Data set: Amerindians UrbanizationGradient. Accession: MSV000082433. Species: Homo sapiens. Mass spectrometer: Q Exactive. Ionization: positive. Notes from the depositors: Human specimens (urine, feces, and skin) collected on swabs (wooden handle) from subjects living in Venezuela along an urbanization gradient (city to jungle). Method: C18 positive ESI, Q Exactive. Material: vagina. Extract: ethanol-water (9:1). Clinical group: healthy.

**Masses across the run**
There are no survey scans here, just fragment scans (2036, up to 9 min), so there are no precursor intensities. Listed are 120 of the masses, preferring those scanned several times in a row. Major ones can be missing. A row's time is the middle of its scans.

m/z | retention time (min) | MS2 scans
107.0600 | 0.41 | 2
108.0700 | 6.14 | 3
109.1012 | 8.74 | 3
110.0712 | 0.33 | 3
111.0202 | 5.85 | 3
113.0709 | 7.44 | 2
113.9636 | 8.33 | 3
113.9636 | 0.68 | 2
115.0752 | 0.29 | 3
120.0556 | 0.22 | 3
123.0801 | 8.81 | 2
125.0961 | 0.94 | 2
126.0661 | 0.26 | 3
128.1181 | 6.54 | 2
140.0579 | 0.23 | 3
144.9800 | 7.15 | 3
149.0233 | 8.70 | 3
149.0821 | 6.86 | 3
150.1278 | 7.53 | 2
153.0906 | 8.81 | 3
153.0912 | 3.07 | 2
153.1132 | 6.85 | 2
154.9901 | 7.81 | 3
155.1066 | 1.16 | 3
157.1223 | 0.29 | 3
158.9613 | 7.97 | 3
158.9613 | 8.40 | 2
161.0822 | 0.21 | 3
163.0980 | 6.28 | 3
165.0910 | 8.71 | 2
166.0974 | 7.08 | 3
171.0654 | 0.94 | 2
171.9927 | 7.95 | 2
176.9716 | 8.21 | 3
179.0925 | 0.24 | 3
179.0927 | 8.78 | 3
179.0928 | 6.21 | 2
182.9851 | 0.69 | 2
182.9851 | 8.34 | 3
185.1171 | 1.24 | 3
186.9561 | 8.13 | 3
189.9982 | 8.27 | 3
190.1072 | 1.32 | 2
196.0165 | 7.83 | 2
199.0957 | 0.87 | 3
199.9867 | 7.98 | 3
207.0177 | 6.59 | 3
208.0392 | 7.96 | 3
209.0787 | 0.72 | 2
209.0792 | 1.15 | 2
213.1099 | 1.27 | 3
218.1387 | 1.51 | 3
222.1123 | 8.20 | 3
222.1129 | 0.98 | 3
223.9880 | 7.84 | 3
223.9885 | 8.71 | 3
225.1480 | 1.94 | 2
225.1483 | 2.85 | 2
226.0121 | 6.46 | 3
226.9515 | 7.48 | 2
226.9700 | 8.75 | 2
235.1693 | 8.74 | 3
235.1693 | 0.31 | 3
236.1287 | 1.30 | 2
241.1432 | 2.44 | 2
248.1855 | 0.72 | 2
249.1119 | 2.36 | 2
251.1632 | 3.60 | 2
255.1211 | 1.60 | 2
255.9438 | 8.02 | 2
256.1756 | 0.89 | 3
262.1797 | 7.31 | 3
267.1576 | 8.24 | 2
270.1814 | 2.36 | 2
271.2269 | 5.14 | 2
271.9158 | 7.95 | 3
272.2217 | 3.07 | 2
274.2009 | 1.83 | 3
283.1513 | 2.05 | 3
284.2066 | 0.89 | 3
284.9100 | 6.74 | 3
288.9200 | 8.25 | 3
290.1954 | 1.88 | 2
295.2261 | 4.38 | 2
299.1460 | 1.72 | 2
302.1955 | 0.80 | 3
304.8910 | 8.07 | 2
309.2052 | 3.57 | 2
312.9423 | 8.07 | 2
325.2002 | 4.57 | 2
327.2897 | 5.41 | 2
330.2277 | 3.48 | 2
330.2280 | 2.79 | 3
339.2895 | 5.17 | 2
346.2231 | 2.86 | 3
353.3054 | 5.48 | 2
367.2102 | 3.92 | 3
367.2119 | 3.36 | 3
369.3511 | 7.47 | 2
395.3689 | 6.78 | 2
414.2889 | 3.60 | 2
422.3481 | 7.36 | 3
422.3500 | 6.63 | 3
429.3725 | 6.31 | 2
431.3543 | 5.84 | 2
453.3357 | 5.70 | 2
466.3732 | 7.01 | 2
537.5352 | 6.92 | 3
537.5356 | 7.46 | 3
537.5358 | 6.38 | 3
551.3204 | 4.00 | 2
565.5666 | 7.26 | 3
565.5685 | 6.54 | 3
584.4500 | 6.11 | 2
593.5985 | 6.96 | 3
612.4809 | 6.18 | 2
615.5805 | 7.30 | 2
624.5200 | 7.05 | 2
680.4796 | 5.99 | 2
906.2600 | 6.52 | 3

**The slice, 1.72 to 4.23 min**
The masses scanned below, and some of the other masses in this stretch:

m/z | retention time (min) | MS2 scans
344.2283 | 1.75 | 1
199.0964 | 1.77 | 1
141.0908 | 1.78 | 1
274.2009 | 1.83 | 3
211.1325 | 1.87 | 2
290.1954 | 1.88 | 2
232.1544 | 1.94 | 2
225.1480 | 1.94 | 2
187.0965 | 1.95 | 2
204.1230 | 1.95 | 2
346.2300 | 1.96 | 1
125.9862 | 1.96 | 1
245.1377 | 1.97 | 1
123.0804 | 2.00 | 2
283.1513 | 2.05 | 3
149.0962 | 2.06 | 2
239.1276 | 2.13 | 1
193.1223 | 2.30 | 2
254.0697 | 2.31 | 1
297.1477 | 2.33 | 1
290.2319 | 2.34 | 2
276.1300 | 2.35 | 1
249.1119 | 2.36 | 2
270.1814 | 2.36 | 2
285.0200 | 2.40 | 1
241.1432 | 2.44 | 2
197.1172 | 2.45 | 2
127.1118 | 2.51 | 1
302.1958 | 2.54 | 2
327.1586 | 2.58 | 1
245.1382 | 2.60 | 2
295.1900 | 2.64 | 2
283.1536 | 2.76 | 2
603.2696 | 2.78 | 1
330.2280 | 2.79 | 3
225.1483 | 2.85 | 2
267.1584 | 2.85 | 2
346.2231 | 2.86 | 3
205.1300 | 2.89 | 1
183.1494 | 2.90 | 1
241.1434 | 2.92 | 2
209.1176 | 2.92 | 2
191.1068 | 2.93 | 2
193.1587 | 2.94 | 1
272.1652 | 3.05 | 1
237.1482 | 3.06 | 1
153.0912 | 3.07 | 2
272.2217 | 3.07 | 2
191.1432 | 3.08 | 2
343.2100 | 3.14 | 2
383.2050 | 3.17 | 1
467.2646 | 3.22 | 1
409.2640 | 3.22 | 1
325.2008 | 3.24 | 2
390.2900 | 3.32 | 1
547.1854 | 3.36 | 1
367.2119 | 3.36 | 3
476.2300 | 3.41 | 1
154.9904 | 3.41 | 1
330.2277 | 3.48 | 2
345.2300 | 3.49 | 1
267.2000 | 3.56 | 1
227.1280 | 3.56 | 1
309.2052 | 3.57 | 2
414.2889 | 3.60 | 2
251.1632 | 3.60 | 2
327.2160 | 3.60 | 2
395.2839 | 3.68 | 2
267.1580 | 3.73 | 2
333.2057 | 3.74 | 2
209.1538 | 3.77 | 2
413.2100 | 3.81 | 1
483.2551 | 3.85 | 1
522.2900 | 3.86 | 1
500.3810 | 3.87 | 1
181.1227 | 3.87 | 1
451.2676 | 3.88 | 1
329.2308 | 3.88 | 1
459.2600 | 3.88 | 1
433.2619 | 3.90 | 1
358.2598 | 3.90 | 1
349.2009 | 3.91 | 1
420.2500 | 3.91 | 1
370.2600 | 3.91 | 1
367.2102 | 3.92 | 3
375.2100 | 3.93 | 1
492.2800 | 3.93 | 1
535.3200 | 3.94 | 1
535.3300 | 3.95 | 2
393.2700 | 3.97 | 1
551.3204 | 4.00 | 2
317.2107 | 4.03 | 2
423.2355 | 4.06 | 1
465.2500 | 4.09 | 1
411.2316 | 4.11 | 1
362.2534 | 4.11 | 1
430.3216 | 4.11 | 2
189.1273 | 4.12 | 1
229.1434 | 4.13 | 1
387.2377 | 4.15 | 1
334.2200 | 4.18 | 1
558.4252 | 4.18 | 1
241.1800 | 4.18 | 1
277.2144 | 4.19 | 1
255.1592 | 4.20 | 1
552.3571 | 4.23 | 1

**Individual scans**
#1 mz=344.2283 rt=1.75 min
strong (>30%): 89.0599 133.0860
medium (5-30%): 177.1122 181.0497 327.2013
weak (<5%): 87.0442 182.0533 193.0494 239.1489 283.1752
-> heptaethylene glycol, OCCOCCOCCOCCOCCOCCOCCO; C14H30O8, [M+NH4]+. No standard was run.
Peak formulas, by exact mass:
- 89.0599: C4H9O2+ (*CCOCCO)
- 177.1122: C8H17O4+ (*CCOCCOCCOCCO)
- 327.2013: C14H31O8+ (loss of NH3)
Chance of each structure for C14H30O8 [M+NH4]+:
- 0.95 heptaethylene glycol, OCCOCCOCCOCCOCCOCCOCCO
- 0.05 not listed

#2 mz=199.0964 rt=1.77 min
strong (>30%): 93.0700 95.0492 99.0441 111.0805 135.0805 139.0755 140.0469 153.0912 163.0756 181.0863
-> C10H15O4+; most likely C10H14O4 as [M+H]+. No structure assigned.
Peak formulas, by exact mass:
- 93.0700: C7H9+
- 95.0492: C6H7O+
- 99.0441: C5H7O2+
- 111.0805: C7H11O+ (loss of C3H4O3)
- 135.0805: C9H11O+ (loss of CH2O2 + H2O)
- 139.0755: C8H11O2+ (loss of C2H4O2)
- 140.0469: C7H8O3+•
- 153.0912: C9H13O2+ (loss of CH2O2)
- 163.0756: C10H11O2+ (loss of 2 H2O)
- 181.0863: C10H13O3+ (loss of H2O)

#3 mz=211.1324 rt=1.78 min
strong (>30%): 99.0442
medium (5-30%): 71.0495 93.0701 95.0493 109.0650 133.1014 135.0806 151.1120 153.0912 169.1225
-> The ion is C12H19O3+.
Peak formulas, by exact mass:
- 71.0495: C4H7O+
- 93.0701: C7H9+
- 95.0493: C6H7O+
- 99.0442: C5H7O2+
- 109.0650: C7H9O+
- 135.0806: C9H11O+ (loss of C3H8O2)
- 151.1120: C10H15O+ (loss of C2H4O2)
- 153.0912: C9H13O2+ (loss of C3H6O)
- 169.1225: C10H17O2+ (loss of C2H2O)

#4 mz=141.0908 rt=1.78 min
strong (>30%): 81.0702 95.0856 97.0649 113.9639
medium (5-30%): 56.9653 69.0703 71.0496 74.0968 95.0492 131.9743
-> The ion is C8H13O2+.
Peak formulas, by exact mass:
- 69.0703: C5H9+ (loss of C3H4O2)
- 71.0496: C4H7O+ (loss of C4H6O)
- 81.0702: C6H9+ (loss of C2H4O2)
- 95.0492: C6H7O+ (loss of C2H6O)
- 95.0856: C7H11+ (loss of CH2O2)
- 97.0649: C6H9O+ (loss of C2H4O)

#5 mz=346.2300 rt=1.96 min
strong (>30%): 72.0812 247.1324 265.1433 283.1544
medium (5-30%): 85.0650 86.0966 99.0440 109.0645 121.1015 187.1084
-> Low-mass fragments fit 86.0966 C5H12N+, 85.0650 C5H9O+, 72.0812 C4H10N+. No confident formula. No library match.

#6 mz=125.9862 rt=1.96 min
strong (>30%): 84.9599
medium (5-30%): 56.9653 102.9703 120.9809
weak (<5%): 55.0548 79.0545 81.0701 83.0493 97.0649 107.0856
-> Probably not a sample metabolite as such: calcium adduct ion, CaC3H4NO2+.

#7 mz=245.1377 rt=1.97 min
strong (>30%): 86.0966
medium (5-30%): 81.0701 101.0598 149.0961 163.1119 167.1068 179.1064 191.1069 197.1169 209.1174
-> Losses from the precursor: 2 H2O to 209.1174. Low-mass fragments fit 86.0966 C5H12N+, 81.0701 C6H9+. No confident formula. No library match.

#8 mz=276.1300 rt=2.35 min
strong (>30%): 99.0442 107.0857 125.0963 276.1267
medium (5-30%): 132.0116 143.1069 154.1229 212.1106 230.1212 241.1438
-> No confident formula. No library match.

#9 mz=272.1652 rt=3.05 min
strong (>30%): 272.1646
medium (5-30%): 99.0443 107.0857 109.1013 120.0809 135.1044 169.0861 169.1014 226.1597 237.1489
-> C17H22NO2+; most likely C17H21NO2 as [M+H]+. No structure assigned.
Peak formulas, by exact mass:
- 99.0443: C5H7O2+
- 107.0857: C8H11+
- 109.1013: C8H13+
- 120.0809: C8H10N+
- 135.1044: C9H13N+•
- 169.1014: C13H13+
- 226.1597: C16H20N+ (loss of CH2O2)
- 272.1646: C17H22NO2+ precursor

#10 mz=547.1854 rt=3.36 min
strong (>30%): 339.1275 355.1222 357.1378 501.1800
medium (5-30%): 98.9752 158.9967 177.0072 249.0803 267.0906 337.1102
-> Losses from the precursor: CH2O2 to 501.1800. No confident formula. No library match.

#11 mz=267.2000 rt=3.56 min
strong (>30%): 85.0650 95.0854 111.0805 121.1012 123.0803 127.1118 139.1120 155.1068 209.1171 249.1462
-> No confident formula. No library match.

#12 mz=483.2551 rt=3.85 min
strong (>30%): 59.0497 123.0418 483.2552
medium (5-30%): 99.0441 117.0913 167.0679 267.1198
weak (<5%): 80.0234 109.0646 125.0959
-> Best ion formula, uncertain: C23H40NaO9+. This ion alone may not settle the call.
Peak formulas, by exact mass:
- 59.0497: C3H7O+
- 99.0441: C5H7O2+
- 109.0646: C7H9O+
- 117.0913: C6H13O2+
- 123.0418: C5H8NaO2+
- 167.0679: C7H12NaO3+
- 267.1198: C12H20NaO5+
- 483.2552: C23H40NaO9+ precursor

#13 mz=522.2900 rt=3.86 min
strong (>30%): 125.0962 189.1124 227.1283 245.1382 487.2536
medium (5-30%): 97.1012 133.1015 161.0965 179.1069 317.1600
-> Best ion formula, uncertain: C24H44NO11+.
Peak formulas, by exact mass:
- 97.1012: C7H13+
- 161.0965: C11H13O+
- 179.1069: C11H15O2+
- 189.1124: C9H17O4+
- 227.1283: C12H19O4+
- 245.1382: C12H21O5+
- 317.1600: C15H25O7+
- 487.2536: C24H39O10+ (loss of H2O + NH3)

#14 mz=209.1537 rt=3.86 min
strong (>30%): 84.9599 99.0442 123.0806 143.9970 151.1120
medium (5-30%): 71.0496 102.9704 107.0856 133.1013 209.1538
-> C13H21O2+; most likely C13H20O2 as [M+H]+. No structure assigned.
Peak formulas, by exact mass:
- 71.0496: C4H7O+
- 99.0442: C5H7O2+
- 107.0856: C8H11+
- 151.1120: C10H15O+ (loss of C3H6O)
- 209.1538: C13H21O2+ precursor
Chance of each structure for C13H20O2 [M+H]+:
- 0.25 CC(=O)C=CC12OC1(C)CCCC2(C)C
- 0.09 hydroxy-beta-ionone, CC(=O)C=CC1=C(C)CC(O)CC1(C)C
- 0.66 not listed

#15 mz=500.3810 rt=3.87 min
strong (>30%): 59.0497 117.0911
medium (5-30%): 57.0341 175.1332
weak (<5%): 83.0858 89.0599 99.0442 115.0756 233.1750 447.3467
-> Likely PPG (8), CC(O)COC(C)COC(C)COC(C)COC(C)COC(C)COC(C)COC(C)CO (C24H50O9, [M+NH4]+).
Peak formulas, by exact mass:
- 57.0341: C3H5O+
- 59.0497: C3H7O+
- 117.0911: C6H13O2+
- 175.1332: C9H19O3+
- 233.1750: C12H25O4+
Chance of each structure for C24H50O9 [M+NH4]+:
- 0.72 PPG (8), CC(O)COC(C)COC(C)COC(C)COC(C)COC(C)COC(C)COC(C)CO
- 0.06 CC(O)COC(C)COC(C)COC(C)COCC(C)OCC(C)OCC(C)OCC(C)O
- 0.22 not listed

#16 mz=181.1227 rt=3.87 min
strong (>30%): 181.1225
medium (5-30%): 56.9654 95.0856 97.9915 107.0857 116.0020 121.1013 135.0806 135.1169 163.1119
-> [M+H]+ of C11H16O2; best candidate, uncertain: Dihydroactinidiolide, CC1(C)CCCC2(C)OC(=O)C=C12.
Peak formulas, by exact mass:
- 95.0856: C7H11+ (loss of C4H6O2)
- 107.0857: C8H11+ (loss of C3H6O2)
- 135.0806: C9H11O+ (loss of C2H6O)
- 135.1169: C10H15+ (loss of CH2O2)
- 163.1119: C11H15O+ (loss of H2O)
- 181.1225: C11H17O2+ precursor
Chance of each structure for C11H16O2 [M+H]+:
- 0.53 Dihydroactinidiolide, CC1(C)CCCC2(C)OC(=O)C=C12
- 0.03 6,6,8-trimethyl-2-oxabicyclo[3.3.1]non-7-en-3-one, CC1=CC(C)(C)C2CC(=O)OC1C2
- 0.03 5-(but-3-en-1-yl)-3-propylfuran-2(5H)-one, C=CCCC1C=C(CCC)C(=O)O1
- 0.41 not listed

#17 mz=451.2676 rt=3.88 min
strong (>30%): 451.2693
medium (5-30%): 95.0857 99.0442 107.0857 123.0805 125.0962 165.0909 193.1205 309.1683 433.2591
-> Losses from the precursor: H2O to 433.2591. Low-mass fragments fit 107.0857 C8H11+, 95.0857 C7H11+. Candidate ion formulas, none certain: C23H40NaO7+ 0.44. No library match.

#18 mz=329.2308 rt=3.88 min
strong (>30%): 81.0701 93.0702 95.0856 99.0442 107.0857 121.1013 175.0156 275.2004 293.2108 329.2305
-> C18H33O5+; most likely C18H32O5 as [M+H]+. No structure assigned.
Peak formulas, by exact mass:
- 81.0701: C6H9+
- 93.0702: C7H9+
- 95.0856: C7H11+
- 99.0442: C5H7O2+
- 107.0857: C8H11+
- 275.2004: C18H27O2+ (loss of 3 H2O)
- 293.2108: C18H29O3+ (loss of 2 H2O)
- 329.2305: C18H33O5+ precursor

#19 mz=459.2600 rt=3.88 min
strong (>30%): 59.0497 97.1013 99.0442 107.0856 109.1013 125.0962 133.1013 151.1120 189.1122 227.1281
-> Best ion formula, uncertain: C23H39O9+.
Peak formulas, by exact mass:
- 59.0497: C3H7O+
- 97.1013: C7H13+
- 99.0442: C5H7O2+
- 107.0856: C8H11+
- 109.1013: C8H13+
- 151.1120: C10H15O+
- 189.1122: C9H17O4+
- 227.1281: C12H19O4+

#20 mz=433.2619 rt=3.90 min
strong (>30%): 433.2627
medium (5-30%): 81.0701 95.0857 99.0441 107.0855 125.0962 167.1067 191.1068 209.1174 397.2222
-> Best ion formula, uncertain: C21H38NO8+. What was isolated is the M+1 isotope of that ion.

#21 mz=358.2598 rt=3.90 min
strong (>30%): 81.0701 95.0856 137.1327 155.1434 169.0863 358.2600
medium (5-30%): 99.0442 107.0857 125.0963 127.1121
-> Best ion formula, uncertain: C19H36NO5+.
Peak formulas, by exact mass:
- 81.0701: C6H9+
- 95.0856: C7H11+
- 99.0442: C5H7O2+
- 107.0857: C8H11+
- 127.1121: C8H15O+
- 137.1327: C10H17+
- 155.1434: C10H19O+
- 169.0863: C9H13O3+
- 358.2600: C19H36NO5+ precursor

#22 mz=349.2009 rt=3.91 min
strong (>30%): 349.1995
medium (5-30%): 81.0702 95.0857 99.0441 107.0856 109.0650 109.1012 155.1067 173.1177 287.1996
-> Best ion formula, uncertain: C18H30NaO5+.
Peak formulas, by exact mass:
- 81.0702: C6H9+
- 95.0857: C7H11+
- 99.0441: C5H7O2+
- 107.0856: C8H11+
- 109.0650: C7H9O+
- 109.1012: C8H13+
- 155.1067: C9H15O2+
- 173.1177: C9H17O3+
- 287.1996: C17H28NaO2+ (loss of CH2O3)
- 349.1995: C18H30NaO5+ precursor

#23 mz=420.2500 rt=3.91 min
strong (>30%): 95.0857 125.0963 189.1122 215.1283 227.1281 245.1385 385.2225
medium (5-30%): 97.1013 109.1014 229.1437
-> Low-mass fragments fit 109.1014 C8H13+, 97.1013 C7H13+, 95.0857 C7H11+. No confident formula. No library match.

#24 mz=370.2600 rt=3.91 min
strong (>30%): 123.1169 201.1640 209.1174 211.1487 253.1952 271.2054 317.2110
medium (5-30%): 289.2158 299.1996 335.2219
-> Best ion formula, uncertain: C20H36NO5+.
Peak formulas, by exact mass:
- 123.1169: C9H15+
- 201.1640: C15H21+
- 209.1174: C12H17O3+
- 253.1952: C19H25+
- 271.2054: C19H27O+
- 289.2158: C19H29O2+
- 299.1996: C20H27O2+
- 317.2110: C20H29O3+ (loss of 2 H2O + NH3)
- 335.2219: C20H31O4+ (loss of H2O + NH3)

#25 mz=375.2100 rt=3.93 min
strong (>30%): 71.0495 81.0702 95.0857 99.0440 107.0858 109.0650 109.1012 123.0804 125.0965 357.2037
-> Low-mass fragments fit 109.1012 C8H13+, 107.0858 C8H11+, 95.0857 C7H11+, 81.0702 C6H9+, 71.0495 C4H7O+. No confident formula. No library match.

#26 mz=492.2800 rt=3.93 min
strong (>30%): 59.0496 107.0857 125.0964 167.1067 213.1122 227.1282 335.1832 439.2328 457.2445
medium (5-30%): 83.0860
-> Best ion formula, uncertain: C23H42NO10+.
Peak formulas, by exact mass:
- 59.0496: C3H7O+
- 83.0860: C6H11+
- 107.0857: C8H11+
- 167.1067: C10H15O2+
- 213.1122: C11H17O4+
- 227.1282: C12H19O4+
- 439.2328: C23H35O8+ (loss of 2 H2O + NH3)
- 457.2445: C23H37O9+ (loss of H2O + NH3)

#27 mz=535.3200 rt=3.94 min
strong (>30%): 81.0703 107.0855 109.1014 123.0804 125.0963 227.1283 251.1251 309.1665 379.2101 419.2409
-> Low-mass fragments fit 109.1014 C8H13+, 107.0855 C8H11+, 81.0703 C6H9+. No confident formula. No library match.

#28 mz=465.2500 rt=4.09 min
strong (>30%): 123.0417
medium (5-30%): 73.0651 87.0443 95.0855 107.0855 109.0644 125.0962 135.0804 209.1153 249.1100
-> Low-mass fragments fit 107.0855 C8H11+, 95.0855 C7H11+, 87.0443 C4H7O2+, 73.0651 C4H9O+. No confident formula. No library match.

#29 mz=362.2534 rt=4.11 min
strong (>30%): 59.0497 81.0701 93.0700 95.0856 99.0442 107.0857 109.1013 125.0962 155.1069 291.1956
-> C18H36NO6+; most likely C18H32O6 as [M+NH4]+. No structure assigned.
Peak formulas, by exact mass:
- 59.0497: C3H7O+
- 81.0701: C6H9+
- 93.0700: C7H9+
- 95.0856: C7H11+
- 99.0442: C5H7O2+
- 107.0857: C8H11+
- 109.1013: C8H13+
- 155.1069: C9H15O2+
- 291.1956: C18H27O3+

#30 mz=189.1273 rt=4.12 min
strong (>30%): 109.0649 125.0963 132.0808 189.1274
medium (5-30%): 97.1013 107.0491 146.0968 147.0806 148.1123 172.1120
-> The ion is C13H17O+.
Peak formulas, by exact mass:
- 97.1013: C7H13+ (loss of C6H4O)
- 107.0491: C7H7O+ (loss of C6H10)
- 109.0649: C7H9O+ (loss of C6H8)
- 147.0806: C10H11O+ (loss of C3H6)
- 189.1274: C13H17O+ precursor

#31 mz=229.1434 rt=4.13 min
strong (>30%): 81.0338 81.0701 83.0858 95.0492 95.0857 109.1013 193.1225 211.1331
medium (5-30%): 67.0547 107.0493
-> C12H21O4+; most likely C12H20O4 as [M+H]+. No structure assigned.
Peak formulas, by exact mass:
- 67.0547: C5H7+
- 81.0338: C5H5O+
- 81.0701: C6H9+
- 83.0858: C6H11+
- 95.0492: C6H7O+
- 95.0857: C7H11+
- 107.0493: C7H7O+
- 109.1013: C8H13+
- 193.1225: C12H17O2+ (loss of 2 H2O)
- 211.1331: C12H19O3+ (loss of H2O)
Chance of each structure for C12H20O4 [M+H]+:
- 0.18 9,12-Dioxo-dodecanoic acid, O=CCCC(=O)CCCCCCCC(=O)O
- 0.04 7-(3-hydroxy-6-oxabicyclo[3.1.0]hexan-2-yl)heptanoic acid, O=C(O)CCCCCCC1C(O)CC2OC21
- 0.78 not listed

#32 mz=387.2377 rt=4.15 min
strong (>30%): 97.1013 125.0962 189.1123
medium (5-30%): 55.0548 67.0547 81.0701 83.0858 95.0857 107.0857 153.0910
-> Best ion formula, uncertain: C20H35O7+.
Peak formulas, by exact mass:
- 55.0548: C4H7+
- 67.0547: C5H7+
- 81.0701: C6H9+
- 83.0858: C6H11+
- 95.0857: C7H11+
- 97.1013: C7H13+
- 107.0857: C8H11+
- 153.0910: C9H13O2+
- 189.1123: C9H17O4+

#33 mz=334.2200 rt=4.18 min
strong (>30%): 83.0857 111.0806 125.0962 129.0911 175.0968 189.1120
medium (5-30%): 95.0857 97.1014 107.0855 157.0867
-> C16H32NO6+; most likely C16H28O6 as [M+NH4]+. No structure assigned.
Peak formulas, by exact mass:
- 83.0857: C6H11+
- 95.0857: C7H11+
- 97.1014: C7H13+
- 107.0855: C8H11+
- 111.0806: C7H11O+
- 129.0911: C7H13O2+
- 157.0867: C8H13O3+
- 175.0968: C8H15O4+
- 189.1120: C9H17O4+

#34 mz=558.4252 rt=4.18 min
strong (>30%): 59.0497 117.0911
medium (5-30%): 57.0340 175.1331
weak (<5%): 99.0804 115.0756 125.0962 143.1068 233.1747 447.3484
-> PPG (9), CC(O)COC(C)COC(C)COC(C)COC(C)COC(C)COC(C)COC(C)COC(C)CO; C27H56O10, [M+NH4]+. No standard was run.
Peak formulas, by exact mass:
- 57.0340: C3H5O+
- 59.0497: C3H7O+
- 115.0756: C6H11O2+
- 117.0911: C6H13O2+
- 175.1331: C9H19O3+
- 233.1747: C12H25O4+
Chance of each structure for C27H56O10 [M+NH4]+:
- 0.96 PPG (9), CC(O)COC(C)COC(C)COC(C)COC(C)COC(C)COC(C)COC(C)COC(C)CO
- 0.04 not listed

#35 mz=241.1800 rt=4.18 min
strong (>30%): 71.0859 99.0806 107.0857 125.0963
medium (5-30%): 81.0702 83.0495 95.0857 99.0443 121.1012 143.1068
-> Level 3: related to FA 18:3;O, with -C4H6 (-54.0470 Da). 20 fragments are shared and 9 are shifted. Formula C14H24O3, [M+H]+. The scaffold is a hypothesis.
Peak formulas, by exact mass:
- 71.0859: C5H11+
- 81.0702: C6H9+
- 83.0495: C5H7O+
- 95.0857: C7H11+
- 99.0806: C6H11O+
- 107.0857: C8H11+

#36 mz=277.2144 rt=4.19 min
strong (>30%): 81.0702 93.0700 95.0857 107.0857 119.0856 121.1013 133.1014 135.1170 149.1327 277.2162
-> The ion is C18H29O2+.
Peak formulas, by exact mass:
- 81.0702: C6H9+
- 93.0700: C7H9+
- 95.0857: C7H11+
- 107.0857: C8H11+
- 119.0856: C9H11+
- 135.1170: C10H15+
- 149.1327: C11H17+
- 277.2162: C18H29O2+ precursor

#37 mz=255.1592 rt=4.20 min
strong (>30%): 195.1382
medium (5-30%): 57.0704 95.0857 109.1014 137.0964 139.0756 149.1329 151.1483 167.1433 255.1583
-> The ion is C14H23O4+.
Peak formulas, by exact mass:
- 57.0704: C4H9+
- 95.0857: C7H11+
- 109.1014: C8H13+
- 137.0964: C9H13O+
- 139.0756: C8H11O2+
- 149.1329: C11H17+
- 151.1483: C11H19+
- 167.1433: C11H19O+ (loss of C3H4O3)
- 195.1382: C12H19O2+ (loss of C2H4O2)
- 255.1583: C14H23O4+ precursor

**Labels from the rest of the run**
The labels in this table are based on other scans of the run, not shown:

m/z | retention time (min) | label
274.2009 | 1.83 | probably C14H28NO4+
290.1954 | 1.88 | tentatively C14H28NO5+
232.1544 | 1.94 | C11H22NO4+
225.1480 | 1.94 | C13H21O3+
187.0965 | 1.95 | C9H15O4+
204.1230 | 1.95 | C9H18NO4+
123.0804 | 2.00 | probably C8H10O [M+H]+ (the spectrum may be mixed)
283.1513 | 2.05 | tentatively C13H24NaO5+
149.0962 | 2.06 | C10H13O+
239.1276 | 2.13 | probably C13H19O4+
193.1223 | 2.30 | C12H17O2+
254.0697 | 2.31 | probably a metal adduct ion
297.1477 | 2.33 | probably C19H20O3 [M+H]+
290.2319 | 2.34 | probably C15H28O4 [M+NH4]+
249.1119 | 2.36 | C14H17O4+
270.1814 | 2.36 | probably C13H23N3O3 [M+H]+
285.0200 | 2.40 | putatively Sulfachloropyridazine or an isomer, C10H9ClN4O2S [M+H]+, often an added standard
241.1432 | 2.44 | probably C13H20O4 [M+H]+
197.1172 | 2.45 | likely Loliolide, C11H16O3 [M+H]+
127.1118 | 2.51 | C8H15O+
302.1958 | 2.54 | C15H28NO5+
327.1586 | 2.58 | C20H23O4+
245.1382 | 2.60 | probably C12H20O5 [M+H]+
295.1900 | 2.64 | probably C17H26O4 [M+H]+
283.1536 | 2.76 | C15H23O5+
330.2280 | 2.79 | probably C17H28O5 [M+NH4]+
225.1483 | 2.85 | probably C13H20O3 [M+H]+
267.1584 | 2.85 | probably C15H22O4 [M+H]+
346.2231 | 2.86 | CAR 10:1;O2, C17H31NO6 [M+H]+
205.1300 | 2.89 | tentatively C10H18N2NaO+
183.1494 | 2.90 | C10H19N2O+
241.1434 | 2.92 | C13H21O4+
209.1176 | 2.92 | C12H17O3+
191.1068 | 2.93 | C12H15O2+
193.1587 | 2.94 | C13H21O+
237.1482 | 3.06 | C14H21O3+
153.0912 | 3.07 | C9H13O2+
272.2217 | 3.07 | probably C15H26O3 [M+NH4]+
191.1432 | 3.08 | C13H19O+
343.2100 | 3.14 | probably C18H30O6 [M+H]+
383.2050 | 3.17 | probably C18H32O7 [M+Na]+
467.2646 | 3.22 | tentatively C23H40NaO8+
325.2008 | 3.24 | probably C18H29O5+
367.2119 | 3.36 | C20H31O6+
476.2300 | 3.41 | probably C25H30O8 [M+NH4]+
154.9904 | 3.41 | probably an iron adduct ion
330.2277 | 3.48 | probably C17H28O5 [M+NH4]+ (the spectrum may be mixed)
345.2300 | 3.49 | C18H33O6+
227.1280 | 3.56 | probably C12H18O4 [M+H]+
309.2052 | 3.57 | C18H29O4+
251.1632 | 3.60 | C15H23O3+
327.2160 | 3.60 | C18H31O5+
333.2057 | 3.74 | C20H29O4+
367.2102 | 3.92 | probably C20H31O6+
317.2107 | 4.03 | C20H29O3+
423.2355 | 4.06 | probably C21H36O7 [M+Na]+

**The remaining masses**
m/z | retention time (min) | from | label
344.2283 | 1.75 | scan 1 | heptaethylene glycol, C14H30O8 [M+NH4]+, usually a lab contaminant
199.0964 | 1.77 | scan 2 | probably C10H14O4 [M+H]+
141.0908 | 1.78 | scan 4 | C8H13O2+
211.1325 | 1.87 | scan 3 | C12H19O3+
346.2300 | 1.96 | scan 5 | unknown
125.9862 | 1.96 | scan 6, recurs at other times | probably a calcium adduct ion (perhaps background, or a peak's tail)
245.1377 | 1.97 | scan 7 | unknown
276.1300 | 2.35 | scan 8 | unknown
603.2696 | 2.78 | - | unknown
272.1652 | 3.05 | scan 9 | probably C17H21NO2 [M+H]+
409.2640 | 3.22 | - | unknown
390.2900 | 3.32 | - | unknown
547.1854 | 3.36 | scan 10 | unknown
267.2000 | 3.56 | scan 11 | unknown
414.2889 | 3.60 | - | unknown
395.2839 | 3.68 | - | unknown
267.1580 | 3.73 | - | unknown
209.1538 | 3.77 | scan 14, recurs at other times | probably C13H20O2 [M+H]+ (perhaps background, or a peak's tail)
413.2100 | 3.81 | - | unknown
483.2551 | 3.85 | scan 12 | tentatively C23H40NaO9+
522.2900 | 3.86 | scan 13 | tentatively C24H44NO11+
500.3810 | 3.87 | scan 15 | likely PPG (8), C24H50O9 [M+NH4]+, usually a lab contaminant
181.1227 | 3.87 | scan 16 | tentatively Dihydroactinidiolide, C11H16O2 [M+H]+
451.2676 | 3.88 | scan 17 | unknown
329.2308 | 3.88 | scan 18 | probably C18H32O5 [M+H]+
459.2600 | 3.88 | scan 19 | tentatively C23H39O9+
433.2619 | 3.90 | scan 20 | perhaps an isotope peak of C21H38NO8+
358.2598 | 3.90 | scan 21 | tentatively C19H36NO5+
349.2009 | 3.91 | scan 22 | tentatively C18H30NaO5+
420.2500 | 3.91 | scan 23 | unknown
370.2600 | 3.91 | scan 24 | tentatively C20H36NO5+
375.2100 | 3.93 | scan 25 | unknown
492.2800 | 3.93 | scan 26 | tentatively C23H42NO10+
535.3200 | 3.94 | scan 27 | unknown
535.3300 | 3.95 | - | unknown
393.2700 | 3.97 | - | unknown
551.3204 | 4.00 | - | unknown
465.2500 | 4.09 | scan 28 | unknown
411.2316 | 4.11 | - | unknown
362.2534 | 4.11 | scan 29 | probably C18H32O6 [M+NH4]+
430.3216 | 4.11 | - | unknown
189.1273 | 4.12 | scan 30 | C13H17O+
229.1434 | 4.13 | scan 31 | probably C12H20O4 [M+H]+
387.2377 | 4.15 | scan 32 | tentatively C20H35O7+
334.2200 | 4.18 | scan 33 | probably C16H28O6 [M+NH4]+
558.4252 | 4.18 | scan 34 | PPG (9), C27H56O10 [M+NH4]+, usually a lab contaminant
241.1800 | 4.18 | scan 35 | probably C14H24O3 [M+H]+
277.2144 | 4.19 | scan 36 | C18H29O2+
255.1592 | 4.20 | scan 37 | C14H23O4+
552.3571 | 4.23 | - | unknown